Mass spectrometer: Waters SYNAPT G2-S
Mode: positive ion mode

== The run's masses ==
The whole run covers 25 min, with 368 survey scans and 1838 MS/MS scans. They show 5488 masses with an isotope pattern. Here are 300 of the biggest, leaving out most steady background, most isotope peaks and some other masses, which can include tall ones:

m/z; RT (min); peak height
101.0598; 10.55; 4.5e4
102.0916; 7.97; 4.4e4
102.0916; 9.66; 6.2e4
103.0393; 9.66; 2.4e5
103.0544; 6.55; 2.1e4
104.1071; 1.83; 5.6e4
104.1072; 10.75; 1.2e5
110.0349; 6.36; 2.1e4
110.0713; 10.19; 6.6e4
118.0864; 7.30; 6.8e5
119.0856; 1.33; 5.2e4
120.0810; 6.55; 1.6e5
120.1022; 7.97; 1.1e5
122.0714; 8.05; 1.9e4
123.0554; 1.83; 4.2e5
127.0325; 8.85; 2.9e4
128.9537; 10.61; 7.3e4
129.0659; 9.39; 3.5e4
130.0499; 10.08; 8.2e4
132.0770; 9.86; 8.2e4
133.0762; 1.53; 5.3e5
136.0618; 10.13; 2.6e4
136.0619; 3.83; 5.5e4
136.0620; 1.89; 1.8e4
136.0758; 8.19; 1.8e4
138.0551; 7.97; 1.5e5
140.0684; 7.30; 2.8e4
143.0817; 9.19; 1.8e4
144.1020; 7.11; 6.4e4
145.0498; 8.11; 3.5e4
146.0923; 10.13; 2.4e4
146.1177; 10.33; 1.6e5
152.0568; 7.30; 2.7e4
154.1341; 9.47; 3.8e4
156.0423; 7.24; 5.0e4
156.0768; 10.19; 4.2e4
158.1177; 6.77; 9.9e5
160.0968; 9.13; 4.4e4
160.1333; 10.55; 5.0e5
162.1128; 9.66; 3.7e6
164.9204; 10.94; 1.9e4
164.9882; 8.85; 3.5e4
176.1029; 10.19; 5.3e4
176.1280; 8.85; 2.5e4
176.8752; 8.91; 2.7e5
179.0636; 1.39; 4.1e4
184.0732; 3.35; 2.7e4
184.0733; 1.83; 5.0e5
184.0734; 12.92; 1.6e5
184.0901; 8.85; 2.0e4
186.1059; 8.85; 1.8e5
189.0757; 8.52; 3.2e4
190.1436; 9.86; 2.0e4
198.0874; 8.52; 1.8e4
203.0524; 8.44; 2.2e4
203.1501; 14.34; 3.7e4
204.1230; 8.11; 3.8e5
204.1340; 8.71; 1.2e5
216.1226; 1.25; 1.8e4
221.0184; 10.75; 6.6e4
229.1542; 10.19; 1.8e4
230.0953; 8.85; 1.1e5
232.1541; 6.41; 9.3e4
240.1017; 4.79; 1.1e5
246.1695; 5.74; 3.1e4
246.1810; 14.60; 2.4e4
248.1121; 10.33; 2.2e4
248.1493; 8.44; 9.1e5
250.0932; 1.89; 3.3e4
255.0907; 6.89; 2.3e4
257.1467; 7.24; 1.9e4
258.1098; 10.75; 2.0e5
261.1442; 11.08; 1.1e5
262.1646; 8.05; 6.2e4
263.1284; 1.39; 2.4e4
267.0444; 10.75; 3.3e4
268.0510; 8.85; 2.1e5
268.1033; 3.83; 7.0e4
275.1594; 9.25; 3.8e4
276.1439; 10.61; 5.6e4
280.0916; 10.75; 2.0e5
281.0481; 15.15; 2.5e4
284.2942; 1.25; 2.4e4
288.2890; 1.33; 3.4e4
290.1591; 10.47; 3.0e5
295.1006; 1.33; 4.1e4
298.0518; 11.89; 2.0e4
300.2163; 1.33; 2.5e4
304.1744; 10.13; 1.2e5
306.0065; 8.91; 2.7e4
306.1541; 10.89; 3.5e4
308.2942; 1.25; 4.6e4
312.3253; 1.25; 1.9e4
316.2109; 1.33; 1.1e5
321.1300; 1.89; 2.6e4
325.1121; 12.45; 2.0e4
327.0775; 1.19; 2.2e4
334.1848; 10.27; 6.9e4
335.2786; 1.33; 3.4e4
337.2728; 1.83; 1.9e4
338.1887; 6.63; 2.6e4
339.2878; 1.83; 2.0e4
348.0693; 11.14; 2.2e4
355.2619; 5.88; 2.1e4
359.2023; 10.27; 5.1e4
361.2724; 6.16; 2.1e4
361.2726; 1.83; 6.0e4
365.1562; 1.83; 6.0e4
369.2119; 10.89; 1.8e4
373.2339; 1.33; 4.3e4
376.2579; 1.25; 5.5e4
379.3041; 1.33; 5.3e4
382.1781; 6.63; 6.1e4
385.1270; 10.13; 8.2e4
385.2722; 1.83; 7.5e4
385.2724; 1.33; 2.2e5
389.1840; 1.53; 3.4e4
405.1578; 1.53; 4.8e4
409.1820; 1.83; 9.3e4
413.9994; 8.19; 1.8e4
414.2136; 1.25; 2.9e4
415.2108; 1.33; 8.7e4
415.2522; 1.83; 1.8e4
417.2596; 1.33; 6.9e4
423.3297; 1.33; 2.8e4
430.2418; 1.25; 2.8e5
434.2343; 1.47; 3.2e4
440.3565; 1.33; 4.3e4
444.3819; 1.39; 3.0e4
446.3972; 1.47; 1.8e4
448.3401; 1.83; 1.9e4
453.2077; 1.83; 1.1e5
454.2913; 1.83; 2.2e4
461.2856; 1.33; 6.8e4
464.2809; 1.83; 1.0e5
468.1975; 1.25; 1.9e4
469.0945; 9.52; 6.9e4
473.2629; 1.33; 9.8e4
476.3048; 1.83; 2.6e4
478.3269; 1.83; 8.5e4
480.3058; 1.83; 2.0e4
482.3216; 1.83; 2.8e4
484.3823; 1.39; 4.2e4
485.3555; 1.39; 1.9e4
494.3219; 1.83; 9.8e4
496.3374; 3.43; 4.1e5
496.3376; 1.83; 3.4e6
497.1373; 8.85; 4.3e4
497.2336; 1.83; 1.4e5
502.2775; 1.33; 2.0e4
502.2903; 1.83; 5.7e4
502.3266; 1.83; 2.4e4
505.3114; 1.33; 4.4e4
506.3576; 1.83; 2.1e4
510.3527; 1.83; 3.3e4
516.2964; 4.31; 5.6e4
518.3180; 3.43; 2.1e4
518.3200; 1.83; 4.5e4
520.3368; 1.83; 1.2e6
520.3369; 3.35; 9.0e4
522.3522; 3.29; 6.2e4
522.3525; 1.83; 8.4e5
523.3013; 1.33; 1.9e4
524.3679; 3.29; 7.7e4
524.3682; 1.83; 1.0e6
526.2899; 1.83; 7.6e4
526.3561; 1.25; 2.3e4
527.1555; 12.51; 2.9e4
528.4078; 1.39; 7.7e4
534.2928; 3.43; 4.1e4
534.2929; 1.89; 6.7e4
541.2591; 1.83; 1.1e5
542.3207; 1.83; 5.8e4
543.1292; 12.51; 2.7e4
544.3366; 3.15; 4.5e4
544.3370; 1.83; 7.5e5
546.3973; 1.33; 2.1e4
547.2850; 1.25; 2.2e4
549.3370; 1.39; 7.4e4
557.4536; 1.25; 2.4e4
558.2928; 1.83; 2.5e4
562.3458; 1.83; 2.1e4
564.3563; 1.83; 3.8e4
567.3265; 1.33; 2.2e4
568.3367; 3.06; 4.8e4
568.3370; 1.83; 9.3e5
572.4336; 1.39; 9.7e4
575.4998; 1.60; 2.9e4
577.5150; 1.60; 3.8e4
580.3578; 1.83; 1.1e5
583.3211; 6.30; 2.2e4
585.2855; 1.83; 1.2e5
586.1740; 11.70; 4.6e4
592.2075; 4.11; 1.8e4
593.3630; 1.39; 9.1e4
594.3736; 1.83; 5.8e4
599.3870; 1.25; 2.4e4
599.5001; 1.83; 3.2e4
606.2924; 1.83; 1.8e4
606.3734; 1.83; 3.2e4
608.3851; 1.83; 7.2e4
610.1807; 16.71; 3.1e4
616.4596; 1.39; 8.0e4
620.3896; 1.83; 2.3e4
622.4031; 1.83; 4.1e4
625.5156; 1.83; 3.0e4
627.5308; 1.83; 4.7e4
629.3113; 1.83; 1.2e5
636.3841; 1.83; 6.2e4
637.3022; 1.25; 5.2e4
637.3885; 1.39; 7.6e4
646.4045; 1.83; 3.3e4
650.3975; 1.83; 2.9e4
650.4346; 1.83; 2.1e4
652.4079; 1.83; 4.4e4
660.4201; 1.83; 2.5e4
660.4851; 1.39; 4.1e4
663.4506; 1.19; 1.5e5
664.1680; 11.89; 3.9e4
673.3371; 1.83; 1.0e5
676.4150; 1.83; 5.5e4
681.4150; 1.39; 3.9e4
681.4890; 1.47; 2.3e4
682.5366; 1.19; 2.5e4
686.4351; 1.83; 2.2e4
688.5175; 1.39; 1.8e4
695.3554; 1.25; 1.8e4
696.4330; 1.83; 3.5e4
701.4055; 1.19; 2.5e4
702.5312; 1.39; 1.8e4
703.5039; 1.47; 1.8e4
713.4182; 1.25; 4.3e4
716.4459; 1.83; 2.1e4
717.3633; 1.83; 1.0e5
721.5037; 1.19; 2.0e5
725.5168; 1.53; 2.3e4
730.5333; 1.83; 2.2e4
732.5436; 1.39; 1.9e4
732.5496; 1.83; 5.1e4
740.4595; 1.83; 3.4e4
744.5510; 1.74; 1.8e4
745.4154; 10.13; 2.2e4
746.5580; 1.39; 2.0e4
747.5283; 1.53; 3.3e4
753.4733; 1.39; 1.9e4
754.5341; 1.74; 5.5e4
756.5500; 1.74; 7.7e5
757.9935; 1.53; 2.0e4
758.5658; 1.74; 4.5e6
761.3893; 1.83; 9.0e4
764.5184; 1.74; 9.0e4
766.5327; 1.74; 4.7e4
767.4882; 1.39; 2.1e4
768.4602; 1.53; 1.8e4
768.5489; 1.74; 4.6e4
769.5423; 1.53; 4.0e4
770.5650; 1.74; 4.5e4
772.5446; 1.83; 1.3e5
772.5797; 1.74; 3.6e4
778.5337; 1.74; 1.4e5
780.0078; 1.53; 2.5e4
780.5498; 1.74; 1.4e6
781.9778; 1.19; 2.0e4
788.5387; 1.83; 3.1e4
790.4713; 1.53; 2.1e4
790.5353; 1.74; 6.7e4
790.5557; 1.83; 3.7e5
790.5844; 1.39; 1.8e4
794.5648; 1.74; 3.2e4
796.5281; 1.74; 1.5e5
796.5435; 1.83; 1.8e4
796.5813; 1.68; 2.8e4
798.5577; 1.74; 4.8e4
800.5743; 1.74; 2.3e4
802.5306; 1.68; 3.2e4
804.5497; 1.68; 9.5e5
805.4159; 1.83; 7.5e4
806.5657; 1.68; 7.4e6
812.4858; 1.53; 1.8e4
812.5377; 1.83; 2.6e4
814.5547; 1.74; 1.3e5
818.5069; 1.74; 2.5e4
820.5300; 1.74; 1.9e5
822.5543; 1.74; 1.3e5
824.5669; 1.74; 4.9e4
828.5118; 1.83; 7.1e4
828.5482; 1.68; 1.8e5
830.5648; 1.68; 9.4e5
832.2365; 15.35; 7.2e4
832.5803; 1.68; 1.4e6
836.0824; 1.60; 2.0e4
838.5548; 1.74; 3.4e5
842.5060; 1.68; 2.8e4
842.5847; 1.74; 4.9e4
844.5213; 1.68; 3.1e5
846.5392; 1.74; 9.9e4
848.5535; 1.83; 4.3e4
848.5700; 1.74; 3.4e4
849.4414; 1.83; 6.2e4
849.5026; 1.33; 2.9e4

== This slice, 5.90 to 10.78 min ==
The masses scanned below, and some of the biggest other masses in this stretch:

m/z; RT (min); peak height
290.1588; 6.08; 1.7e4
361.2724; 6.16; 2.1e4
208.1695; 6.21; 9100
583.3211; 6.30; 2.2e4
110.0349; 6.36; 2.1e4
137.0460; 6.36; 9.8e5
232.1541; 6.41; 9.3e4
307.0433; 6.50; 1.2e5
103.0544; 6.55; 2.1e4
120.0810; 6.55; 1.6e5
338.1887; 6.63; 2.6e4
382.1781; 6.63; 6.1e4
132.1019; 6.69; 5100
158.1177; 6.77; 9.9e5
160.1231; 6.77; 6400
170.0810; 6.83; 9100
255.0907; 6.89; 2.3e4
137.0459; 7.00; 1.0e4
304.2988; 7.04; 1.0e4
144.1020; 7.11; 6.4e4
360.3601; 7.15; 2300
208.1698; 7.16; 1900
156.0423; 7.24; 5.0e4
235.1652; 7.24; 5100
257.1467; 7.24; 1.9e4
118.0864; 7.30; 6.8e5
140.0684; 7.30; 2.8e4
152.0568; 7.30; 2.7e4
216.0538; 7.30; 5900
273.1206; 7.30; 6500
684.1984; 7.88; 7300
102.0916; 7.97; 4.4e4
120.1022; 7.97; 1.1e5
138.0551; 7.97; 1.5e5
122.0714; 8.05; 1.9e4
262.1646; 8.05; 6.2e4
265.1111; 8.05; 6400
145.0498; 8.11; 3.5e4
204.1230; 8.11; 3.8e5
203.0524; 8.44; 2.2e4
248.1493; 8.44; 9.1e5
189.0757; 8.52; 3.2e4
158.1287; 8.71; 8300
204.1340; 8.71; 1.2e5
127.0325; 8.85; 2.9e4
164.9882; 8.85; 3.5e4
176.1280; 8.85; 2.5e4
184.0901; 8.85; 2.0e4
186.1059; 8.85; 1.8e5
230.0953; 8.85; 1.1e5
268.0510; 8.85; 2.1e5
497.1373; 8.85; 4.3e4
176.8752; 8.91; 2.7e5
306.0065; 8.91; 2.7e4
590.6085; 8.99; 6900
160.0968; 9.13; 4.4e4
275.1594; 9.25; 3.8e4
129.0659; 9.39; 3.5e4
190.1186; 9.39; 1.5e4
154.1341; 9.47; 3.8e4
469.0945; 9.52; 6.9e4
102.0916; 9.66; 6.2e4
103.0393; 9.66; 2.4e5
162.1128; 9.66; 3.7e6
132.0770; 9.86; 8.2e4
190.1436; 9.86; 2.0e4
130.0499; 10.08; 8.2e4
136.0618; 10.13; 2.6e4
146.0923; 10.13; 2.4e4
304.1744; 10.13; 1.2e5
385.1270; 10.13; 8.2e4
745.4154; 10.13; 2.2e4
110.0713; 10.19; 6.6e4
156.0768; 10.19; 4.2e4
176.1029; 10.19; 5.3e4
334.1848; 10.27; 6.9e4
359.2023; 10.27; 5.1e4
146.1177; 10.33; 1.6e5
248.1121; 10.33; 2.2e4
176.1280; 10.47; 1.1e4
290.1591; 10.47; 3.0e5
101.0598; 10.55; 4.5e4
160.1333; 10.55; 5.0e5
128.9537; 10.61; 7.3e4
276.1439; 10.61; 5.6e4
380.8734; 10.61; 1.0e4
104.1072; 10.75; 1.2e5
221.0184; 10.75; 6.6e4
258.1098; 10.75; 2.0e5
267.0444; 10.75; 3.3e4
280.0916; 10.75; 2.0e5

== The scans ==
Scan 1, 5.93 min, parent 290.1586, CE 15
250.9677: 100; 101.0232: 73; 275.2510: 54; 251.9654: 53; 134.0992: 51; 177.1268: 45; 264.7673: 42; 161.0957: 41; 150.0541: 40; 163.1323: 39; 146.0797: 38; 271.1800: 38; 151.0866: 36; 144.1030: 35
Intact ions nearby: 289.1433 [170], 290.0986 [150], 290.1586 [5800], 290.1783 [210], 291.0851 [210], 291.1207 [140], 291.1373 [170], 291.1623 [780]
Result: The ion is C13H24NO6+. A better scan would help confirm this. Much of the strong signal is not assigned to this ion.

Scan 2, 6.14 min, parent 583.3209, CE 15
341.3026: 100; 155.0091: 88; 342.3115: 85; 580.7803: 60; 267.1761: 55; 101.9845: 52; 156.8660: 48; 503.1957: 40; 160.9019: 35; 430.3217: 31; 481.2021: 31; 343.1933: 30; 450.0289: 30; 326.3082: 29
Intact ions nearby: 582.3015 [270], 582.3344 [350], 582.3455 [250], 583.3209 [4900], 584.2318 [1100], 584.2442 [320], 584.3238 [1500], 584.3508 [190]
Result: Ion formula probably C27H52O11P+. A better scan would help confirm this.

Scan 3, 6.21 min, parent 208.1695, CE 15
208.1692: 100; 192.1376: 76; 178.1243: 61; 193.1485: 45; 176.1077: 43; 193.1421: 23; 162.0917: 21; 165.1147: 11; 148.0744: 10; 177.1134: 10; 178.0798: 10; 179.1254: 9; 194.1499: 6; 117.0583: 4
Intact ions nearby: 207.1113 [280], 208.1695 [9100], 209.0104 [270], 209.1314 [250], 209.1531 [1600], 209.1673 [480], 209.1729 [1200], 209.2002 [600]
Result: Ion formula probably C13H22NO+. A better scan would help confirm this.

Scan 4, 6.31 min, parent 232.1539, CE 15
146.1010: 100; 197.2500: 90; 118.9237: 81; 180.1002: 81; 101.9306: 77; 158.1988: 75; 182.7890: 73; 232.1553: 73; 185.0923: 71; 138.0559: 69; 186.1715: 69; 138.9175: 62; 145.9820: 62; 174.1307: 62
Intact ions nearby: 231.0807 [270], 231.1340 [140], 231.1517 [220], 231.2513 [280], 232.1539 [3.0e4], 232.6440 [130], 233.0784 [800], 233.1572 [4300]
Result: Ion formula probably C11H22NO4+. A better scan would help confirm this. Much of the strong signal is not assigned to this ion.

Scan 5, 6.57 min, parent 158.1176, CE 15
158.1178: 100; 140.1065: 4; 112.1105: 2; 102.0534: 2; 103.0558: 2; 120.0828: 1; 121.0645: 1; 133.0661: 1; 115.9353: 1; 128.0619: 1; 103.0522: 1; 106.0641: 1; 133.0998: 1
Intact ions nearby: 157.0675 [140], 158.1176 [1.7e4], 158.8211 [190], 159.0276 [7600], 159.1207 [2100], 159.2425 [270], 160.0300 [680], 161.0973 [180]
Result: Ion formula probably C8H16NO2+.

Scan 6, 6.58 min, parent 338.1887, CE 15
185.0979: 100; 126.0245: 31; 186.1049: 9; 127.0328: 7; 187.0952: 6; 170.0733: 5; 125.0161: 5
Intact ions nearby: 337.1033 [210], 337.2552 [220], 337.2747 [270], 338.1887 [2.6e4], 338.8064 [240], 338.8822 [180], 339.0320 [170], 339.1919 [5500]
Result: Formula candidates: C17H28N3O2S+ 0.37. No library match.

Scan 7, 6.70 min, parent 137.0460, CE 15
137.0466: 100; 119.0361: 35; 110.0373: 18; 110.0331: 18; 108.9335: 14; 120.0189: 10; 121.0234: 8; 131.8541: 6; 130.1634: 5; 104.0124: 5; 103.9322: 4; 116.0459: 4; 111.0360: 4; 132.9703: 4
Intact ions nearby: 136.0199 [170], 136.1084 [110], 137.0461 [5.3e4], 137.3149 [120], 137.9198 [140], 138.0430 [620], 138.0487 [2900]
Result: [M+H]+ of C5H4N4O; best candidate, uncertain: Allopurinol, Oc1ncnc2n[nH]cc12.

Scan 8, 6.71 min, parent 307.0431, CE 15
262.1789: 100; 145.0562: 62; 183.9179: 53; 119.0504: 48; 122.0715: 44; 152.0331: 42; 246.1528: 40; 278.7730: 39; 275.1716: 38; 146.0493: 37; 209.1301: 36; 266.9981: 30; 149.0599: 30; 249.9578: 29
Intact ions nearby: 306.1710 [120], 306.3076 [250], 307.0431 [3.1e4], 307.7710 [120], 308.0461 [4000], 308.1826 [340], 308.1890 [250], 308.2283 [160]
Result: No formula scored well. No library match.

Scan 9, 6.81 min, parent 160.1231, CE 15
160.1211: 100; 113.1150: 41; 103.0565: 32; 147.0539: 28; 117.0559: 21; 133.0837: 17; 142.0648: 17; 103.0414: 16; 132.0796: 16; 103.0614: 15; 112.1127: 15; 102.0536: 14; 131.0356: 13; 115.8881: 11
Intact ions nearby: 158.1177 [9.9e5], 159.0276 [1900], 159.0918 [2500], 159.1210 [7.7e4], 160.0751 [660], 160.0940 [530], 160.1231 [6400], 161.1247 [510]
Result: Low-mass fragments fit 112.1127 C7H14N+. No formula scored well. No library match. The spectrum may be mixed.

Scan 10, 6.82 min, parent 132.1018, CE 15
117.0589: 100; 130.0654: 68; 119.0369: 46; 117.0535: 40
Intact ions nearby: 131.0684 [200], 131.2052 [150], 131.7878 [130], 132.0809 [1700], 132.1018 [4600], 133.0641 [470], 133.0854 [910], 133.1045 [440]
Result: The ion is C6H14NO2+. Much of the strong signal is not assigned to this ion. The spectrum may be mixed.

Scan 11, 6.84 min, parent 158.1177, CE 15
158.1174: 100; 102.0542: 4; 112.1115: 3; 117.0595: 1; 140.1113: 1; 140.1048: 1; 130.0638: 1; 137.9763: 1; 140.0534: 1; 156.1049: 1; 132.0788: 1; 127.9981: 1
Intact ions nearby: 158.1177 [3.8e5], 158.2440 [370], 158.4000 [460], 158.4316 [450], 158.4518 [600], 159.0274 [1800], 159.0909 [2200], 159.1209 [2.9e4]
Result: The ion is C8H16NO2+. Estimated probability 0.91.
Peak formulas, by exact mass:
  102.0542: C4H8NO2+ (loss of C4H8)
  112.1115: C7H14N+ (loss of CH2O2)
  158.1174: precursor

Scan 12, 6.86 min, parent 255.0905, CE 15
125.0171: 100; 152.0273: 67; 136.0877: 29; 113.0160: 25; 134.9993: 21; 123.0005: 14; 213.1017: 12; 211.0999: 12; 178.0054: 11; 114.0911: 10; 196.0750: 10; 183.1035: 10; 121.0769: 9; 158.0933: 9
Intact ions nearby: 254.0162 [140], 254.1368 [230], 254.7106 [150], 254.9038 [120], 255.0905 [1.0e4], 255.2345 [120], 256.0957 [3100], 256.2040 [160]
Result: No formula scored well. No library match.

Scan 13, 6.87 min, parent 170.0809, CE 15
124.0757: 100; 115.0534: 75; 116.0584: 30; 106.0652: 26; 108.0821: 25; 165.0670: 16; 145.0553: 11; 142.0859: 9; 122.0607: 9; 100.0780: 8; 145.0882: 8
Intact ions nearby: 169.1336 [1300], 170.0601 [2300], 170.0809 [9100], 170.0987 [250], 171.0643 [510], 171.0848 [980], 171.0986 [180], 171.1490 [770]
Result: The ion is C8H12NO3+. Estimated probability 0.96.
Peak formulas, by exact mass:
  106.0652: C7H8N+ (loss of CH2O2 + H2O)
  108.0821: C7H10N+ (loss of CH2O3)
  122.0607: C7H8NO+ (loss of CH4O2)
  124.0757: C7H10NO+ (loss of CH2O2)
  142.0859: C7H12NO2+ (loss of CO)

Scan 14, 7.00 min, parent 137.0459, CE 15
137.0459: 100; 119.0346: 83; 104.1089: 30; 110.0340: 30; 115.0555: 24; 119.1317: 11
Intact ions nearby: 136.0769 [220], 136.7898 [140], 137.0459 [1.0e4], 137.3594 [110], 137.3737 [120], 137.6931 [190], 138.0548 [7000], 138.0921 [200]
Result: Ion C5H5N4O+, likely [M+H]+ of C5H4N4O; structure open. Estimated probability 0.86.
Candidates for C5H4N4O [M+H]+, with the chance of each:
  Hypoxanthine, Oc1ncnc2nc[nH]c12: 0.39
  Allopurinol, Oc1ncnc2n[nH]cc12: 0.14
  9-hydroxypurine, On1cnc2cncnc21: 0.05
  other: 0.42
Peak formulas, by exact mass:
  110.0340: C4H4N3O+ (loss of HCN)
  119.0346: C5H3N4+ (loss of H2O)
  137.0459: precursor

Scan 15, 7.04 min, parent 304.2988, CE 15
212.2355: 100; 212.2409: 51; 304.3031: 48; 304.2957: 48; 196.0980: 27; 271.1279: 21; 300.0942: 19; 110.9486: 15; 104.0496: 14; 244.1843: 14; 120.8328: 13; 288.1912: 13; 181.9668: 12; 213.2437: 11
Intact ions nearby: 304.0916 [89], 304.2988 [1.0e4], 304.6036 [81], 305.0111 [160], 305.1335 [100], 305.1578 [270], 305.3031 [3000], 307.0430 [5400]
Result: Ion formula probably C21H38N+. Much of the strong signal is not assigned to this ion.

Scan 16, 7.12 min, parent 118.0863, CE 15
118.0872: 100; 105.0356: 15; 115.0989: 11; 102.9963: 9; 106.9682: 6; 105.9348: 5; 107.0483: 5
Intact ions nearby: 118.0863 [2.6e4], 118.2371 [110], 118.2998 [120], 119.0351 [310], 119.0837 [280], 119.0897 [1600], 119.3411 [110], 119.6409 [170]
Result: Ion formula probably C5H12NO2+.

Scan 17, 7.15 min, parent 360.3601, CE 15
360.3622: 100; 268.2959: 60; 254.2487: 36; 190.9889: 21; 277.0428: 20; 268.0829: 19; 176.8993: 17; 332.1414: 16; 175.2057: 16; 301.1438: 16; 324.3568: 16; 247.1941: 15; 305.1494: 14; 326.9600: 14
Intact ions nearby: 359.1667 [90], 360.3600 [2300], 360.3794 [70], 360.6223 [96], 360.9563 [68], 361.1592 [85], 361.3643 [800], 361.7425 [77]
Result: The ion is C25H46N+. A better scan would help confirm this. Much of the strong signal is not assigned to this ion.

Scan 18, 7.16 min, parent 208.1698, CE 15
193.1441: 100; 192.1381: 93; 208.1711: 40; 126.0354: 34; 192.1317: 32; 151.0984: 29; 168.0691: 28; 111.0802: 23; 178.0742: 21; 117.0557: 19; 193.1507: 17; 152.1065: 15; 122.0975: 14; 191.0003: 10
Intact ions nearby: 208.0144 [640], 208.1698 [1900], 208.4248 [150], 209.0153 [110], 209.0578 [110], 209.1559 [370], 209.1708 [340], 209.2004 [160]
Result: Ion formula probably C13H22NO+. A better scan would help confirm this. Much of the strong signal is not assigned to this ion. The spectrum may be mixed.

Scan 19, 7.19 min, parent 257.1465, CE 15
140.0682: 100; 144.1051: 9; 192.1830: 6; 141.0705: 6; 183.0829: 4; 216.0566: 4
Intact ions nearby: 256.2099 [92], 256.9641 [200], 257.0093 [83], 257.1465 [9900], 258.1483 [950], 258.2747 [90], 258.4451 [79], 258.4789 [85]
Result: Elutes with scan 16, and the two masses fit one molecule, C5H11NO2, as [M+H]+ there and [2M+Na]+ here. That would make the ion C10H22N2NaO4+.
Peak formulas, by exact mass:
  140.0682: C5H11NNaO2+

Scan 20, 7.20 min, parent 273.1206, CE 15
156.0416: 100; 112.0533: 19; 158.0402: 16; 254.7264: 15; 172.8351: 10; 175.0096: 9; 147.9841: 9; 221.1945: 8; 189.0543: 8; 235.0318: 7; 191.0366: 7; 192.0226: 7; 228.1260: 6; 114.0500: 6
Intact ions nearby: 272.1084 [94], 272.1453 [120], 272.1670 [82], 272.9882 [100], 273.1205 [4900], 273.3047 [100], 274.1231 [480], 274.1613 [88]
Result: Appears at about the same time as scan 16, and the two masses fit one molecule, C5H11NO2, as [M+H]+ there and [2M+K]+ here. The ion is then C10H22KN2O4+.
Peak formulas, by exact mass:
  112.0533: C4H11KN+
  156.0416: C5H11KNO2+

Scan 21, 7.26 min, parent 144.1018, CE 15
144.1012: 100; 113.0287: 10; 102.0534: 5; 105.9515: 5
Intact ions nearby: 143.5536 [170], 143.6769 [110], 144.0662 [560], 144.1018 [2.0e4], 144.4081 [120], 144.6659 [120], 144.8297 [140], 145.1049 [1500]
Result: Ion formula probably C7H14NO2+. A better scan would help confirm this.

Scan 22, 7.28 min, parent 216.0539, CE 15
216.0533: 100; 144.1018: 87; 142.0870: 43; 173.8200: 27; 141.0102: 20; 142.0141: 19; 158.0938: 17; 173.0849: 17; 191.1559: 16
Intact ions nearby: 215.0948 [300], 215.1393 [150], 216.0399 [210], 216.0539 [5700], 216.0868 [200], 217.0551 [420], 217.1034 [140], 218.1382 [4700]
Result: No formula scored well. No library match.

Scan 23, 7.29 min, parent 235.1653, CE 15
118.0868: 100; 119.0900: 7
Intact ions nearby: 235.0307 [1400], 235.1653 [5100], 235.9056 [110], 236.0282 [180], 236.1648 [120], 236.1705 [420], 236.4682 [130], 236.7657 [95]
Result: Elutes with scan 16, and the two masses fit one molecule, C5H11NO2, as [M+H]+ there and [2M+H]+ here. The ion is then C10H23N2O4+.
Peak formulas, by exact mass:
  118.0868: C5H12NO2+

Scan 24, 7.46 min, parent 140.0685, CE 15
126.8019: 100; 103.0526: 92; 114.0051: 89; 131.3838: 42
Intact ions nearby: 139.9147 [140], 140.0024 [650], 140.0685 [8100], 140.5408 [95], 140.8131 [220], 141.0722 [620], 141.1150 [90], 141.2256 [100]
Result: This mass peaks at the same time as that of scan 16, and the two masses fit one molecule, C5H11NO2, as [M+H]+ there and [M+Na]+ here. So this ion is probably C5H11NNaO2+.

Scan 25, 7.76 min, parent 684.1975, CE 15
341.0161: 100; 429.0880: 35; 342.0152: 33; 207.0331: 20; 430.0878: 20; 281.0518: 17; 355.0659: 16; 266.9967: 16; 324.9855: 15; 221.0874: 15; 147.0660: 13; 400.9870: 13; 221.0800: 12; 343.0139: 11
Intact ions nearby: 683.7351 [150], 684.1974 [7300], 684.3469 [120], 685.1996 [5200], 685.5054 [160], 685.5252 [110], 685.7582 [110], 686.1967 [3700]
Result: Likely siloxane background ion. Estimated probability 0.95.

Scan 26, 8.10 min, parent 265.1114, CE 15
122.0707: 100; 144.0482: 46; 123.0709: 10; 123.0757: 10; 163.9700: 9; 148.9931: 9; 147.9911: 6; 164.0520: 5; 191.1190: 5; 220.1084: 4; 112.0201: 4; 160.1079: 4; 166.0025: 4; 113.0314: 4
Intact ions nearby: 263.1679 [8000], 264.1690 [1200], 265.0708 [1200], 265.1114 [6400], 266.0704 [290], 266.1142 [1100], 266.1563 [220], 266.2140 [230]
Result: The ion is C12H17N4OS+. Estimated probability 0.99. Class: Diazines.
Peak formulas, by exact mass:
  122.0707: C6H8N3+
  144.0482: C6H10NOS+
  164.0520: C9H10NS+
  191.1190: C11H15N2O+ (loss of CH2N2S)

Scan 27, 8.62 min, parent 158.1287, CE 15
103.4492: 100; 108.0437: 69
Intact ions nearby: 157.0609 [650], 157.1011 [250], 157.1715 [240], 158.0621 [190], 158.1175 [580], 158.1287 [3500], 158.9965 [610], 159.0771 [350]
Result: The ion is C7H16N3O+. Possibly formed in the source. Much of the strong signal is not assigned to this ion.

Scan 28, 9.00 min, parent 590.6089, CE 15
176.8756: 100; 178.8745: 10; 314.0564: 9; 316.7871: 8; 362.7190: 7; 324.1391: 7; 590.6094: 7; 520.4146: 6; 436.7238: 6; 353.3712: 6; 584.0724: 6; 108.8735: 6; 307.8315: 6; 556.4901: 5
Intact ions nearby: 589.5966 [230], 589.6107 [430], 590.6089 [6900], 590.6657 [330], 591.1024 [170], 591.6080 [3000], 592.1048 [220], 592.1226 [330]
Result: Likely inorganic or metal-containing ion. A better scan would help confirm this. Estimated probability 0.78.

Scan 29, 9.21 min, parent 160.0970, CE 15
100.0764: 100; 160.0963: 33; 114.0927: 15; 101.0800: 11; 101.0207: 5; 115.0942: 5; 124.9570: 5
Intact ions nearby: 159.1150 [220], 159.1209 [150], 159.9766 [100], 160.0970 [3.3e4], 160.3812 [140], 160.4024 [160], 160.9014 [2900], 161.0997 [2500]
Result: Ion C7H14NO3+, likely [M+H]+ of C7H13NO3; structure open. Estimated probability 0.97.
Peak formulas, by exact mass:
  100.0764: C5H10NO+ (loss of C2H4O2)
  114.0927: C6H12NO+ (loss of CH2O2)
  160.0963: precursor

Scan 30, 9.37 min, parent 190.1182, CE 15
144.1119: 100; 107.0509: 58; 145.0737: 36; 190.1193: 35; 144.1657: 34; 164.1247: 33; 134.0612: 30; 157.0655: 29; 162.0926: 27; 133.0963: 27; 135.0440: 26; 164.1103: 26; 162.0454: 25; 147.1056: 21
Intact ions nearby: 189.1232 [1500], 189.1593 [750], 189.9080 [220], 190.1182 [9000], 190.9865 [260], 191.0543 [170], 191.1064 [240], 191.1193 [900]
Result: Low-mass fragments fit 133.0963 C5H13N2O2+. No formula scored well. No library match.

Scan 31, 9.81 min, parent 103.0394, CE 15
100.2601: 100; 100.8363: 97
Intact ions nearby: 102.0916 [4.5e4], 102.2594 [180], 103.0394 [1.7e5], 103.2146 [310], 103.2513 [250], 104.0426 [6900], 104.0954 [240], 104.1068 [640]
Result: Ion formula probably C4H7O3+. Possibly formed in the source. Much of the strong signal is not assigned to this ion.

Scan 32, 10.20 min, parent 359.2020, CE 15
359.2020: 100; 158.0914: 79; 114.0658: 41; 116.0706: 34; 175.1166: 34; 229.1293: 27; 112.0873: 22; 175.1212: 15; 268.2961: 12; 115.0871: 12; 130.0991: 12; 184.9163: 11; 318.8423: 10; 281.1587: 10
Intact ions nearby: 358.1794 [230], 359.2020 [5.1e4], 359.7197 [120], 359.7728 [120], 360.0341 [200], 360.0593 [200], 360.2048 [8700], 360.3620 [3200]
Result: Ion C14H27N6O5+, likely [M+H]+ of C14H26N6O5; structure open. Estimated probability 0.86.
Peak formulas, by exact mass:
  112.0873: C5H10N3+
  114.0658: C4H8N3O+
  115.0871: C5H11N2O+
  116.0706: C5H10NO2+
  229.1293: C9H17N4O3+
  281.1587: C8H21N6O5+ (loss of C6H6)
  359.2020: precursor

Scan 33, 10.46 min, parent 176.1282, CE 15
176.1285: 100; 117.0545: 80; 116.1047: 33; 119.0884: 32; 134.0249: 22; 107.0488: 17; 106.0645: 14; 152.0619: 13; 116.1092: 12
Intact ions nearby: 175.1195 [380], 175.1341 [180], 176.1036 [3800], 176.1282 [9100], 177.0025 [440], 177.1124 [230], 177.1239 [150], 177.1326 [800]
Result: Ion formula probably C8H18NO3+.

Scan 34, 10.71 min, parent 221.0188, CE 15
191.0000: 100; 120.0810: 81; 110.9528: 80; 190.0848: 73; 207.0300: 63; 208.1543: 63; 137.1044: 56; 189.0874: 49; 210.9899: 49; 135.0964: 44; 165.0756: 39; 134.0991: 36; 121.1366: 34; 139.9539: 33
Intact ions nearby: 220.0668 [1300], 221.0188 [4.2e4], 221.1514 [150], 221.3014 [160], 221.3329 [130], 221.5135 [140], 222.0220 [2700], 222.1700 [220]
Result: No formula scored well. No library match.

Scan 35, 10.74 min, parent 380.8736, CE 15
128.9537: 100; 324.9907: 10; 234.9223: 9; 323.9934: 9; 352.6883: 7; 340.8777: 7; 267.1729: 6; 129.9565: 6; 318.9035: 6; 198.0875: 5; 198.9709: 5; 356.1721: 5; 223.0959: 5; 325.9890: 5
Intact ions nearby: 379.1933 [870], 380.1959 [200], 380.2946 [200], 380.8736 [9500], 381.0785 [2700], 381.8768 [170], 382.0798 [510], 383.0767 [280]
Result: Likely inorganic or metal-containing ion. A better scan would help confirm this. Estimated probability 0.78.

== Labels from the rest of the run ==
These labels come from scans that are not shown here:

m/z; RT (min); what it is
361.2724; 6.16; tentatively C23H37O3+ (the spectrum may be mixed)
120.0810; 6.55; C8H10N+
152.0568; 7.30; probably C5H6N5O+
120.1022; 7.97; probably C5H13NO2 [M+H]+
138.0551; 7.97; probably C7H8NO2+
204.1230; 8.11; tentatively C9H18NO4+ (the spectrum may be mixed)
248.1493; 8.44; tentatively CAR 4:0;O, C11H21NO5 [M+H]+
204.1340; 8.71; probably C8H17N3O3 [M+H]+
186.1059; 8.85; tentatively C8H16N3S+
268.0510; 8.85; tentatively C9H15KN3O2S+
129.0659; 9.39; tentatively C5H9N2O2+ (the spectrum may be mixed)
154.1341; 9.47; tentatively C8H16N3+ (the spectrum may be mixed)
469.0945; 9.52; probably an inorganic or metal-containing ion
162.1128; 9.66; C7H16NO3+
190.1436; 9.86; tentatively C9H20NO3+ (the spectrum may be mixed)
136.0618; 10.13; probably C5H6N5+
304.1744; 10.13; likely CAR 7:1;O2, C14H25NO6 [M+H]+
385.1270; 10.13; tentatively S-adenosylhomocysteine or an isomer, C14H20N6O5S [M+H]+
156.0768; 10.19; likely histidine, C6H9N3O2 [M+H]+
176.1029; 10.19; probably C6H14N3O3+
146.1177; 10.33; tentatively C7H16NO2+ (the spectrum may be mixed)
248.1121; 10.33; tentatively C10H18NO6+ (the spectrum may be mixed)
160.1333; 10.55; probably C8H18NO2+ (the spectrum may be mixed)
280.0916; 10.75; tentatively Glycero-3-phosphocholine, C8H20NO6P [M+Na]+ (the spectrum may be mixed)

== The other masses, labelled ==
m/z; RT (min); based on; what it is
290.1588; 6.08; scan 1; probably C13H24NO6+ (the spectrum may be mixed)
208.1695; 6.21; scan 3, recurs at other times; tentatively C13H22NO+ (perhaps background, or a peak's tail)
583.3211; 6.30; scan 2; tentatively C27H52O11P+
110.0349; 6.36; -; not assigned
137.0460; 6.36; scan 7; tentatively Allopurinol, C5H4N4O [M+H]+
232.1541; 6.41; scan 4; tentatively C11H22NO4+ (the spectrum may be mixed)
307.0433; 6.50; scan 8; not assigned
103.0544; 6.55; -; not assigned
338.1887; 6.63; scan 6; not assigned
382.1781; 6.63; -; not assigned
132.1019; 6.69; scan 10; probably C6H14NO2+ (the spectrum may be mixed)
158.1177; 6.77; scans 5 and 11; tentatively C8H16NO2+
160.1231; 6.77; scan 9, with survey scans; probably an isotope peak of 158.1177
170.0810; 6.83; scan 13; C8H12NO3+
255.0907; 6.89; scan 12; not assigned
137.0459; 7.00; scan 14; probably C5H4N4O [M+H]+
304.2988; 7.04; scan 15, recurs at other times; tentatively C21H38N+ (the spectrum may be mixed) (perhaps background, or a peak's tail)
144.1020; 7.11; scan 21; tentatively C7H14NO2+
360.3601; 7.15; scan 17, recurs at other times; probably C25H46N+ (the spectrum may be mixed) (perhaps background, or a peak's tail)
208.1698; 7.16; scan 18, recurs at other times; tentatively C13H22NO+ (the spectrum may be mixed) (perhaps background, or a peak's tail)
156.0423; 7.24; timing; probably [M+K]+ of the molecule that gives 118.0864 (tentatively C5H11NO2)
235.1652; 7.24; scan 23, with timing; probably [2M+H]+ of the molecule that gives 118.0864 (tentatively C5H11NO2)
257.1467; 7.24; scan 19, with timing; probably [2M+Na]+ of the molecule that gives 118.0864 (tentatively C5H11NO2)
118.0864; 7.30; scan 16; tentatively C5H12NO2+, which with 140.0684, 156.0423, 235.1652, 257.1467 and 273.1206 fits [M+H]+ of C5H11NO2
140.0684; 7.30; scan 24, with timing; probably [M+Na]+ of the molecule that gives 118.0864 (tentatively C5H11NO2)
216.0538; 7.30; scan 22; not assigned
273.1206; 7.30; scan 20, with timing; probably [2M+K]+ of the molecule that gives 118.0864 (tentatively C5H11NO2)
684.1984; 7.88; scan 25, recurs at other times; probably a siloxane background ion (perhaps background, or a peak's tail)
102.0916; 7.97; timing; probably [M+H-H2O]+ of the molecule that gives 120.1022 (C5H13NO2)
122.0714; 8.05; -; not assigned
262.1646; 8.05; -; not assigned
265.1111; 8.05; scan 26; C12H17N4OS+
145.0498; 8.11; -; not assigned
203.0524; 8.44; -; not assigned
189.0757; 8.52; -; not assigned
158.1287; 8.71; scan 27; probably C7H16N3O+ (the spectrum may be mixed)
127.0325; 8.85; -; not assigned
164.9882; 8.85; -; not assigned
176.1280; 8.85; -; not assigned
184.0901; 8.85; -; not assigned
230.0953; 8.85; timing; probably [M+H]+ of the molecule that gives 268.0510 (tentatively C9H15N3O2S)
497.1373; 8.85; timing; probably [2M+K]+ of the molecule that gives 268.0510 (tentatively C9H15N3O2S)
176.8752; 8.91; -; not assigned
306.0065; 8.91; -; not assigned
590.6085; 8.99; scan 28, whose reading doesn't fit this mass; not assigned
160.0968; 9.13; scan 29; probably C7H13NO3 [M+H]+
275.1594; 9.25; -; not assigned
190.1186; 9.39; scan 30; not assigned
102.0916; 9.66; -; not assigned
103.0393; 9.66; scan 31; tentatively C4H7O3+ (the spectrum may be mixed)
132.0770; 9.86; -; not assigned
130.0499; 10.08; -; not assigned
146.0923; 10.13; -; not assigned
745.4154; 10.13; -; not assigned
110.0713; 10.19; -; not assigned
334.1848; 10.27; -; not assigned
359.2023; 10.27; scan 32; probably C14H26N6O5 [M+H]+
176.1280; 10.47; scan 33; tentatively C8H18NO3+
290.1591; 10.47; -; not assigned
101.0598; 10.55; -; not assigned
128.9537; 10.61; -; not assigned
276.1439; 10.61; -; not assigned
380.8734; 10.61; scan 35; probably an inorganic or metal-containing ion
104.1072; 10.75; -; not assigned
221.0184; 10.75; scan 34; not assigned
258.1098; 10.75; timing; probably [M+H]+ of the molecule that gives 280.0916 (tentatively Glycero-3-phosphocholine)
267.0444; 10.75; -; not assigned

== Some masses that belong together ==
- At 7.30 min, 6 masses probably come from one molecule, C5H11NO2: 118.0864 [M+H]+, 140.0684 [M+Na]+, 156.0423 [M+K]+, 235.1652 [2M+H]+, 257.1467 [2M+Na]+ and 273.1206 [2M+K]+.
- At 7.97 min, 2 masses probably come from one molecule, C5H13NO2: 120.1022 [M+H]+ and 102.0916 [M+H-H2O]+.
- At 8.85 min, 3 masses probably come from one molecule, C9H15N3O2S: 268.0510 [M+K]+, 230.0953 [M+H]+ and 497.1373 [2M+K]+.
- At 10.75 min, 2 masses probably come from one molecule, tentatively Glycero-3-phosphocholine (C8H20NO6P): 280.0916 [M+Na]+ and 258.1098 [M+H]+.